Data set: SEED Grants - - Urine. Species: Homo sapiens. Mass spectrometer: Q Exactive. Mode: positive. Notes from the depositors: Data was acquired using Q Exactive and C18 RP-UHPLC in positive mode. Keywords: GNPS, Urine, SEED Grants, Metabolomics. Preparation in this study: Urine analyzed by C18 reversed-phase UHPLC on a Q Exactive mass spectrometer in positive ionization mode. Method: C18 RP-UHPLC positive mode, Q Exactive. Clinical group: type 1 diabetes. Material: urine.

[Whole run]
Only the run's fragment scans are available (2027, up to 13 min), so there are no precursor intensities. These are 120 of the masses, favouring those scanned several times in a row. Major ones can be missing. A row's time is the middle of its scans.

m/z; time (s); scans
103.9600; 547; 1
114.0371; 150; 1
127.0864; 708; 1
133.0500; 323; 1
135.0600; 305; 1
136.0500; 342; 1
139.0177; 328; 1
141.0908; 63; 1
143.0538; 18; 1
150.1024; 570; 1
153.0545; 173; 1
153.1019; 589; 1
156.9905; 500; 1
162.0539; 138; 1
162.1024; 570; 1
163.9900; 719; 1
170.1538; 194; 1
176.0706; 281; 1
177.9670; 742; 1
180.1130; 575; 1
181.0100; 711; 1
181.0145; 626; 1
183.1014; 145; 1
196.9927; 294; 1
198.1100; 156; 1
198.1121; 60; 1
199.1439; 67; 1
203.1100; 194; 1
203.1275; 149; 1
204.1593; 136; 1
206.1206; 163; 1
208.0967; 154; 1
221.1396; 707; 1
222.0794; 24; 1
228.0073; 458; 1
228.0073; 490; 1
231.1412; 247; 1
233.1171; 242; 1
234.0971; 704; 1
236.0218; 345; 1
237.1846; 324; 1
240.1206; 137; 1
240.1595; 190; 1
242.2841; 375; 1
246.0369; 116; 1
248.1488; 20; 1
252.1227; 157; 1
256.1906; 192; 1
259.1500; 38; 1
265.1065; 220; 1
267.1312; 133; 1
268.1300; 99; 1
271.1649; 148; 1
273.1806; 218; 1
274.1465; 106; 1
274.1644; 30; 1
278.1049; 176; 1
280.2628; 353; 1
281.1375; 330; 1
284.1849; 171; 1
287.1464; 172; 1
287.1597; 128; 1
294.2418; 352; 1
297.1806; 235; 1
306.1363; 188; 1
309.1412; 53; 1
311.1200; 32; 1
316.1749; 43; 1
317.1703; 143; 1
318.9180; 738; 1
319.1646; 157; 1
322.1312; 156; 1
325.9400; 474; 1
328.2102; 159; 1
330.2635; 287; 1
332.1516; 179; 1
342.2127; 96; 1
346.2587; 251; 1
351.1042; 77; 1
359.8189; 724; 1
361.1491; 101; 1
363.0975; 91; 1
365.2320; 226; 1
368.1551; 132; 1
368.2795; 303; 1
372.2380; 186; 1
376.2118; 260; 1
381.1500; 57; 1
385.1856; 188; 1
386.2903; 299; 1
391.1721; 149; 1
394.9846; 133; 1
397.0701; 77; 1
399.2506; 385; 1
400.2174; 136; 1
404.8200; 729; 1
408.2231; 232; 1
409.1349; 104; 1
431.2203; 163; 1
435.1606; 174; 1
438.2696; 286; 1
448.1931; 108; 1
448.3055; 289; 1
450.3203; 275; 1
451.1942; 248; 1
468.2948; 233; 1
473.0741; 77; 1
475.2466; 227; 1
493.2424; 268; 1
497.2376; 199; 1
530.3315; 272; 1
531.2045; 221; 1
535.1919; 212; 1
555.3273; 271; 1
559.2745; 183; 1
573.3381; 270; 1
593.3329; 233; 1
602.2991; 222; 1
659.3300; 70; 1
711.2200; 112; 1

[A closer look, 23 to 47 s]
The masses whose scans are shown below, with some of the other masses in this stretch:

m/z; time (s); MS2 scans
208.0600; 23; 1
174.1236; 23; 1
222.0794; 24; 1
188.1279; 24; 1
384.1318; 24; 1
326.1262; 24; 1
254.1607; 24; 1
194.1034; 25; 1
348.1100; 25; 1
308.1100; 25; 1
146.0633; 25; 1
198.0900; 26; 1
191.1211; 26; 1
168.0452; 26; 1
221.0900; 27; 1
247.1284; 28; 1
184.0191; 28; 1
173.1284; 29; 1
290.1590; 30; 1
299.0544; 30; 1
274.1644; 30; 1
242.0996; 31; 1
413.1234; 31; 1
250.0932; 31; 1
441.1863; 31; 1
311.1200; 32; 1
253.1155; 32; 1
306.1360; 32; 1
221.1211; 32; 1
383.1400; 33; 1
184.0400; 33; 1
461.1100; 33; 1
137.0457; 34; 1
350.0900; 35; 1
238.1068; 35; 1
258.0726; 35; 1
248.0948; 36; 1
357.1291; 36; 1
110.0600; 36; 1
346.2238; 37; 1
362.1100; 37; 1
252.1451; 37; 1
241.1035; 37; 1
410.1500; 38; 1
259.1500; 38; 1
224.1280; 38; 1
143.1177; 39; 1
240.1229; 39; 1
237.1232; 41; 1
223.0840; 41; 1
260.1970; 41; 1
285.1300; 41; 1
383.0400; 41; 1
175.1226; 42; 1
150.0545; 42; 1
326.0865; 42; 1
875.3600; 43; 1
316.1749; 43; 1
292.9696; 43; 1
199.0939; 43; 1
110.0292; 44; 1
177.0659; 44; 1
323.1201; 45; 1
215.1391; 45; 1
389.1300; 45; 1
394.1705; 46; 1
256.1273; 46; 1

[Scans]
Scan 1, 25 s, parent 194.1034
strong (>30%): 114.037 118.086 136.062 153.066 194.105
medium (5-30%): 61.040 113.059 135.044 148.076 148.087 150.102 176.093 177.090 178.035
Best ion formula, uncertain: C8H12N5O+.

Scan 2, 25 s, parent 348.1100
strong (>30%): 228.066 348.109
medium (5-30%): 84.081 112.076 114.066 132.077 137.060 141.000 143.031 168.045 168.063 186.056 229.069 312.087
Best ion formula, uncertain: C12H23NNaO7S+. This ion alone may not settle the call.
Fragment ions: 348.109 precursor | 228.066 C8H15NNaO3S+ (C4H8O4 lost) | 186.056 C6H13NNaO2S+ (C6H10O5 lost) | 168.063 C6H11NNaO3+ (C6H12O4S lost) | 168.045 C6H11NNaOS+ (C6H12O6 lost) | 143.031 C4H8NaO4+ | 141.000 C6H5O2S+ | 137.060 C8H9O2+ | 112.076 C6H10NO+ | 84.081 C5H10N+

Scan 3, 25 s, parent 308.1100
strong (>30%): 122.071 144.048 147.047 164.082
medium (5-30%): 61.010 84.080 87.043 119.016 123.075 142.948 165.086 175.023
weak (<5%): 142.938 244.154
The ion is C13H19NNaO6+. This ion alone may not settle the call. Some main peaks are unassigned, so the spectrum may be mixed.

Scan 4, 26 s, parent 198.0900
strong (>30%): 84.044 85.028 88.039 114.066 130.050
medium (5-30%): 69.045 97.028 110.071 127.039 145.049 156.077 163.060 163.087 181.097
Small ions: 127.039 C6H7O3+, 84.044 C4H6NO+. Often a marker: 84.044 (glutamate or glutamine fragment); isomers are possible. Tentative formulas, best first: C5H16N3O3S+ 0.37. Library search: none.

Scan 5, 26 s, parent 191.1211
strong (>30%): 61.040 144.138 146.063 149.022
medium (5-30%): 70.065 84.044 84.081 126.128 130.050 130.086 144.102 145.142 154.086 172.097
Precursor loses C2H7N to 146.063. Small ions: 144.138 C8H18NO+, 126.128 C8H16N+, 84.081 C5H10N+, 70.065 C4H8N+. Often a marker: 84.081 (lysine or pipecolate immonium), 70.065 (proline immonium); isomers are possible. No formula scored well. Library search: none.

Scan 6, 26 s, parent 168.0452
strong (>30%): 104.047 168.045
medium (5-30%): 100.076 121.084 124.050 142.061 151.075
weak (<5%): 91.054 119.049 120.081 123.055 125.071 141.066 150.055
[M+Na]+ of C6H11NOS; best candidate, uncertain: 5-methylsulfinylpentyl nitrile, C[S+]([O-])CCCCC#N. This ion alone may not settle the call.
Fragment ions: 168.045 precursor | 104.047 C5H7NNa+ (CH4OS lost) | 100.076 C5H10NO+ (CHNaS lost)

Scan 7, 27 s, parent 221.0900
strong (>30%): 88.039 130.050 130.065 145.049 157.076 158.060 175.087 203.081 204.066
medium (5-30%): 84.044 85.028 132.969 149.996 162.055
C11H13N2O3+; most likely C11H12N2O3 as [M+H]+. No structure assigned.
Fragment ions: 204.066 C11H10NO3+ (NH3 lost) | 203.081 C11H11N2O2+ (H2O lost) | 175.087 C10H11N2O+ (CH2O2 lost) | 162.055 C9H8NO2+ (C2H5NO lost) | 158.060 C10H8NO+ (CH5NO2 lost) | 157.076 C10H9N2+ (CH2O2 + H2O lost) | 130.065 C9H8N+ (C2H5NO3 lost) | 130.050 C5H8NO3+ (C6H5N lost) | 88.039 C3H6NO2+ (C8H7NO lost) | 85.028 C4H5O2+ (C7H8N2O lost) | 84.044 C4H6NO+ (C7H7NO2 lost)

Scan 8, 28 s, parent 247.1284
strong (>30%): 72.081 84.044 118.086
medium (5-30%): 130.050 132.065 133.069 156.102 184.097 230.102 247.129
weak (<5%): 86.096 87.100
[M+H]+ of C10H18N2O5, probably gamma-glutamylvaline, CC(C)C(NC(=O)CCC(N)C(=O)O)C(=O)O. Class: Carboxylic acids and derivatives.
Fragment ions: 247.129 precursor | 230.102 C10H16NO5+ (NH3 lost) | 184.097 C9H14NO3+ (CH5NO2 lost) | 156.102 C8H14NO2+ (C2H5NO3 lost) | 132.065 C5H10NO3+ from *C(=O)CCC(N)C(=O)O | 130.050 C5H8NO3+ from *C(=O)CCC(N)C(=O)O | 118.086 C5H12NO2+ from *NC(C(=O)O)C(C)C | 86.096 C5H12N+ (C5H7NO5 lost) | 84.044 C4H6NO+ (C6H13NO4 lost) | 72.081 C4H10N+ valine immonium
Chance of each structure for C10H18N2O5 [M+H]+: gamma-glutamylvaline, CC(C)C(NC(=O)CCC(N)C(=O)O)C(=O)O, p=0.71 | 2-amino-5-[[(1S)-1-carboxybutyl]amino]-5-oxopentanoic acid, CCCC(NC(=O)CCC(N)C(=O)O)C(=O)O, p=0.04 | not listed, p=0.25

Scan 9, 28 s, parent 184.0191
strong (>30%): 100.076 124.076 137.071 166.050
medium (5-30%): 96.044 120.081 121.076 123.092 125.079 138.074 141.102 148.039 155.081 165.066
Comes out with scan 6, and together they fit one molecule, C6H11NOS, as [M+Na]+ there and [M+K]+ here. So this ion is probably C6H11KNOS+.

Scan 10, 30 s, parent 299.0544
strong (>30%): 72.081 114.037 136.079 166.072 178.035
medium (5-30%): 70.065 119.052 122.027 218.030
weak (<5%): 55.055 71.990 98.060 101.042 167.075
[M+H]+ of C9H18N2O3S3; best candidate, uncertain: Sulforaphane-cysteine, C[S+]([O-])CCCCNC(=S)SCC(N)C(=O)O. Class: Carboxylic acids and derivatives.
Fragment ions: 218.030 C8H12NO2S2+ | 178.035 C6H12NOS2+ (C3H7NO2S lost) | 166.072 C6H16NS2+ (C3H3NO3S lost) | 136.079 C5H14NOS+ (C4H5NO2S2 lost) | 122.027 C3H8NO2S+ (C6H11NOS2 lost) | 119.052 C5H11OS+ (C4H8N2O2S2 lost) | 114.037 C5H8NS+ (C4H11NO3S2 lost) | 101.042 C5H9S+ (C4H10N2O3S2 lost) | 72.081 C4H10N+ | 71.990 C2H2NS+ | 70.065 C4H8N+ | 55.055 C4H7+
Chance of each structure for C9H18N2O3S3 [M+H]+: Sulforaphane-cysteine, C[S+]([O-])CCCCNC(=S)SCC(N)C(=O)O, p=0.53 | not listed, p=0.47

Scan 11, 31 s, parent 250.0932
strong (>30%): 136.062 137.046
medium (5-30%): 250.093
C10H12N5O3+; most likely C10H11N5O3 as [M+H]+. No structure assigned.
Fragment ions: 250.093 precursor | 137.046 C5H5N4O+ (C5H7NO2 lost) | 136.062 C5H6N5+ (C5H6O3 lost)
Chance of each structure for C10H11N5O3 [M+H]+: Nc1ncnc2c1ncn2C1OC(CO)C2OC21, p=0.11 | Nc1ncnc2c1ncn2C1C=C(O)C(CO)O1 (in silico), p=0.07 | Nc1ncnc2c1ncn2C1OC(CO)=CC1O, p=0.06 | 2-(6-aminopurin-9-yl)-5-methylideneoxolane-3,4-diol, C=C1OC(n2cnc3c(N)ncnc32)C(O)C1O, p=0.03 | not listed, p=0.73

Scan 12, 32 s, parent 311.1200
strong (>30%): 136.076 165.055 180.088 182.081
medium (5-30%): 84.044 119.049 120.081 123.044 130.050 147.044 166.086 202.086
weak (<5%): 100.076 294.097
Small ions: 136.076 C8H10NO+, 130.050 C5H8NO3+, 123.044 C7H7O2+, 120.081 C8H10N+, 84.044 C4H6NO+. Often a marker: 136.076 (tyrosine immonium); isomers are possible. No formula scored well. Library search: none.

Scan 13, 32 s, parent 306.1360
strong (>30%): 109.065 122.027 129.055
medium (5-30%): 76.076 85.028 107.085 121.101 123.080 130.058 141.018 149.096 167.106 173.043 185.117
Tentative formulas, best first: C13H24NO5S+ 0.54. If right, neutral C13H23NO5S, [M+H]+. If C13H24NO5S+: peaks explained: 185.117 C10H17O3+, 167.106 C10H15O2+, 149.096 C10H13O+, 141.018 C6H5O4+, 129.055 C6H9O3+, 123.080 C8H11O+, 122.027 C3H8NO2S+, 121.101 C9H13+, 109.065 C7H9O+, 107.085 C8H11+, 85.028 C4H5O2+, 76.076 C3H10NO+. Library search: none.

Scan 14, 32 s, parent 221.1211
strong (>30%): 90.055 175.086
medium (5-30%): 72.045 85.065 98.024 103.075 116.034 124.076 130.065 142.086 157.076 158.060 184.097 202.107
[M+H]+ of C9H17NO5, probably pantothenic acid, CC(C)(CO)C(O)C(=O)NCCC(=O)O. The selected precursor is its M+1 isotope peak.

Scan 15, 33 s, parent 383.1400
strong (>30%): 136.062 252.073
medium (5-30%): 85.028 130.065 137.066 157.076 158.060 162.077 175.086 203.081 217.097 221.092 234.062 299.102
Best ion formula, uncertain: C16H23N4O5S+. A better scan would help confirm this.
Fragment ions: 299.102 C16H15N2O4+ | 252.073 C15H12N2S+• | 221.092 C11H13N2O3+ (C5H10N2O2S lost) | 217.097 C12H13N2O2+ (C4H10N2O3S lost) | 203.081 C11H11N2O2+ (C5H12N2O3S lost) | 175.086 C10H11N2O+ | 158.060 C10H8NO+ | 157.076 C10H9N2+ | 130.065 C9H8N+ | 85.028 C4H5O2+

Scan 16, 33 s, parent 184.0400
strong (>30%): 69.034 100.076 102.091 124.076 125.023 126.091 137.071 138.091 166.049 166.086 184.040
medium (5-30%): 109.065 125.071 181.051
Small ions: 109.065 C7H9O+. No formula scored well. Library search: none.

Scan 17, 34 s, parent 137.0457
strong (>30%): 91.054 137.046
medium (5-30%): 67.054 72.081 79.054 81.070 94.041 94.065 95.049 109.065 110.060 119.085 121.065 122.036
C5H5N4O+; most likely C5H4N4O as [M+H]+. No structure assigned.

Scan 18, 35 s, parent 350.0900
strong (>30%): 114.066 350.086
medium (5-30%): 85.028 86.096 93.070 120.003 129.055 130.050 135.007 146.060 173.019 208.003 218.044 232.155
Small ions: 130.050 C5H8NO3+, 129.055 C6H9O3+, 114.066 C4H8N3O+, 93.070 C7H9+, 86.096 C5H12N+, 85.028 C4H5O2+. Tentative formulas, best first: C16H17ClN3O4+ 0.17. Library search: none.

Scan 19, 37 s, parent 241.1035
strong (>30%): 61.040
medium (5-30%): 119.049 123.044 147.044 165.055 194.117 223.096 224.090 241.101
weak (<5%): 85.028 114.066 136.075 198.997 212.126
Precursor loses C6H12O6 to 61.040. No formula scored well. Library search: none.

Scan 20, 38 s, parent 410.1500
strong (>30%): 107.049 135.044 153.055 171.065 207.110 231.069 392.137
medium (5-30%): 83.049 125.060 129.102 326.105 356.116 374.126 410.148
Small ions: 153.055 C8H9O3+, 125.060 C7H9O2+, 107.049 C7H7O+, 83.049 C5H7O+. No formula scored well. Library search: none.

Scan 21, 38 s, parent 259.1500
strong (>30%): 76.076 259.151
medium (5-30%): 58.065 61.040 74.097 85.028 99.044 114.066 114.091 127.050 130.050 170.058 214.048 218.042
Small ions: 114.066 C4H8N3O+, 76.076 C3H10NO+, 58.065 C3H8N+. No formula scored well. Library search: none.

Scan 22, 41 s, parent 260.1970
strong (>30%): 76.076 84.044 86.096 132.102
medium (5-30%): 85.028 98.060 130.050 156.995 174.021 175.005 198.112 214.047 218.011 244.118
Best ion formula, uncertain: C12H26N3O3+.
Fragment ions: 132.102 C6H14NO2+ (C6H12N2O lost) | 130.050 C5H8NO3+ (C7H18N2 lost) | 98.060 C5H8NO+ (C7H18N2O2 lost) | 86.096 C5H12N+ (C7H14N2O3 lost) | 85.028 C4H5O2+ (C8H21N3O lost) | 84.044 C4H6NO+ (C8H20N2O2 lost) | 76.076 C3H10NO+ (C9H16N2O2 lost)

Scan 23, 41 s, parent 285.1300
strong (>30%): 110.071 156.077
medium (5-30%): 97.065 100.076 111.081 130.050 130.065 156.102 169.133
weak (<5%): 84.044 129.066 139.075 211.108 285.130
Best ion formula, uncertain: C10H17N6O4+. Class: Carboxylic acids and derivatives.
Fragment ions: 285.130 precursor | 156.077 C6H10N3O2+ (C4H7N3O2 lost) | 130.050 C5H8NO3+ (C5H9N5O lost) | 110.071 C5H8N3+ (C5H9N3O4 lost) | 100.076 C5H10NO+ (C5H7N5O3 lost) | 97.065 C6H9O+ (C4H8N6O3 lost) | 84.044 C4H6NO+

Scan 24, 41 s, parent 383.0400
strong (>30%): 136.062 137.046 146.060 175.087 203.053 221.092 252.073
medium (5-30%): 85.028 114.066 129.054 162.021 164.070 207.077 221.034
Small ions: 136.062 C5H6N5+, 114.066 C4H8N3O+, 85.028 C4H5O2+. Often a marker: 136.062 (protonated adenine); isomers are possible. No formula scored well. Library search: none.

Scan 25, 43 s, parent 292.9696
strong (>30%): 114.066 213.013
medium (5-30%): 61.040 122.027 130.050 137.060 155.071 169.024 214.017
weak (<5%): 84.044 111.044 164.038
Precursor loses SO3 to 213.013. Small ions: 169.024 C6H5N2O4+. No formula scored well. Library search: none.

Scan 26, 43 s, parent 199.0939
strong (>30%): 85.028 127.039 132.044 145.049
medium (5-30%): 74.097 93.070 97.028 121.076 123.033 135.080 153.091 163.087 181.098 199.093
Small ions: 127.039 C6H7O3+, 121.076 C7H9N2+. No formula scored well. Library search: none.

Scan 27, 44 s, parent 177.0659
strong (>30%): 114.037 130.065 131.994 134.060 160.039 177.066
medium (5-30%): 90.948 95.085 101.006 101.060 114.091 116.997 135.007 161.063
C9H9N2O2+; most likely C9H8N2O2 as [M+H]+. No structure assigned.

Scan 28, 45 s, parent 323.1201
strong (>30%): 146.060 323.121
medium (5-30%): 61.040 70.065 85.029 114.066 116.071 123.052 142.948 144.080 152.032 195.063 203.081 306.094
C13H20N2NaO6+; most likely C13H20N2O6 as [M+Na]+. No structure assigned. Class: Carboxylic acids and derivatives.
Fragment ions: 323.121 precursor | 306.094 C13H17NNaO6+ (NH3 lost) | 203.081 C11H11N2O2+ | 195.063 C8H12NaO4+ (C5H8N2O2 lost) | 152.032 C5H7NNaO3+ (C8H13NO3 lost) | 146.060 C9H8NO+ | 144.080 C10H10N+ | 123.052 C4H8N2NaO+ | 116.071 C5H10NO2+ | 85.029 C4H5O2+ | 70.065 C4H8N+

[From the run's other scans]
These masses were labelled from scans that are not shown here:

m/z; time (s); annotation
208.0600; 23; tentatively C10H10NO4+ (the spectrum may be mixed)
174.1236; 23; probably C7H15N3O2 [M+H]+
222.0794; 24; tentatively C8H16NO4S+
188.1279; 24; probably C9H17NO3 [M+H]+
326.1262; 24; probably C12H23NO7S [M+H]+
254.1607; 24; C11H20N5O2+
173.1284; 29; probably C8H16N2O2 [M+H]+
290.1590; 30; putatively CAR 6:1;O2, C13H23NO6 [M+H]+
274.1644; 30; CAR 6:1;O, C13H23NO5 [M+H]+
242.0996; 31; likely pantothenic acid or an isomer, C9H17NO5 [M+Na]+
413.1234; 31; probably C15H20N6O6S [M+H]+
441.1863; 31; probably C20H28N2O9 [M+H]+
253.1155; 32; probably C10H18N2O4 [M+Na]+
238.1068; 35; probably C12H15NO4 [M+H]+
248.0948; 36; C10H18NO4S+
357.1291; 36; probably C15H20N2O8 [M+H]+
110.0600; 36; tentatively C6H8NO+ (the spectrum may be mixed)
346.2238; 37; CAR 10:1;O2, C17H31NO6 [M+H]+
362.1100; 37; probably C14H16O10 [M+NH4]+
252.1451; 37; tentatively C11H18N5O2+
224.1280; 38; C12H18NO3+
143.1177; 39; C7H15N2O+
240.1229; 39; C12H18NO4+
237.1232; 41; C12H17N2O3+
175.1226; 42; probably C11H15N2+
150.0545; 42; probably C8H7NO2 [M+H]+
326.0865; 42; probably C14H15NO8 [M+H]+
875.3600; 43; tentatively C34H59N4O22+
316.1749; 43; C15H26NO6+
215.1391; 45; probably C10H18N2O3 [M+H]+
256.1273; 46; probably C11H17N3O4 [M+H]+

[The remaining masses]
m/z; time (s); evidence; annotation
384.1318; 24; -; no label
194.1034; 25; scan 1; tentatively C8H12N5O+
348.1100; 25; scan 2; tentatively C12H23NNaO7S+
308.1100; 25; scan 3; probably C13H19NNaO6+ (the spectrum may be mixed)
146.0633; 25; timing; probably [M+H]+ of the molecule that gives 168.0452 (tentatively 5-methylsulfinylpentyl nitrile)
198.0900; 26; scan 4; no label
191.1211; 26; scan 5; no label
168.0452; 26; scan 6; tentatively 5-methylsulfinylpentyl nitrile, C6H11NOS [M+Na]+
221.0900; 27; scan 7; probably C11H12N2O3 [M+H]+
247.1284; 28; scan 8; likely gamma-glutamylvaline, C10H18N2O5 [M+H]+
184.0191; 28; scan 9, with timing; probably [M+K]+ of the molecule that gives 168.0452 (tentatively 5-methylsulfinylpentyl nitrile)
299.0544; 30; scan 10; tentatively Sulforaphane-cysteine, C9H18N2O3S3 [M+H]+
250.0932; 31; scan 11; probably C10H11N5O3 [M+H]+
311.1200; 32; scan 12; no label
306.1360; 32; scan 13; no label
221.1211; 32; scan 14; perhaps an isotope peak of C9H18NO5+
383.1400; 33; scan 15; tentatively C16H23N4O5S+
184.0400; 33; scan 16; no label
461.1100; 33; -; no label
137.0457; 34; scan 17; probably C5H4N4O [M+H]+
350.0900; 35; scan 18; no label
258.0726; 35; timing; probably [M+K]+ of the molecule that gives 242.0996 (likely pantothenic acid or an isomer)
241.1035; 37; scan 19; no label
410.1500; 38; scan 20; no label
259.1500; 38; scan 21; no label
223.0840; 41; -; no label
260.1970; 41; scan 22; tentatively C12H26N3O3+
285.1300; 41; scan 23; tentatively C10H17N6O4+
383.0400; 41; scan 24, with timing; probably [M+K]+ of the molecule that gives 362.1100 (C14H16O10)
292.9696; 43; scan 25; no label
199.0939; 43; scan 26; no label
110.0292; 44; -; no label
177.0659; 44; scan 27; probably C9H8N2O2 [M+H]+
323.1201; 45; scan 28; probably C13H20N2O6 [M+Na]+
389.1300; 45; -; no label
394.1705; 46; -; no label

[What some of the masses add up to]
- At 26 s, 3 masses probably come from one molecule, tentatively 5-methylsulfinylpentyl nitrile (C6H11NOS): 168.0452 [M+Na]+, 146.0633 [M+H]+ and 184.0191 [M+K]+.
- At 31 s, 2 masses probably come from one molecule, likely pantothenic acid or an isomer (C9H17NO5): 242.0996 [M+Na]+ and 258.0726 [M+K]+.
- At 37 s, 2 masses probably come from one molecule, C14H16O10: 362.1100 [M+NH4]+ and 383.0400 [M+K]+.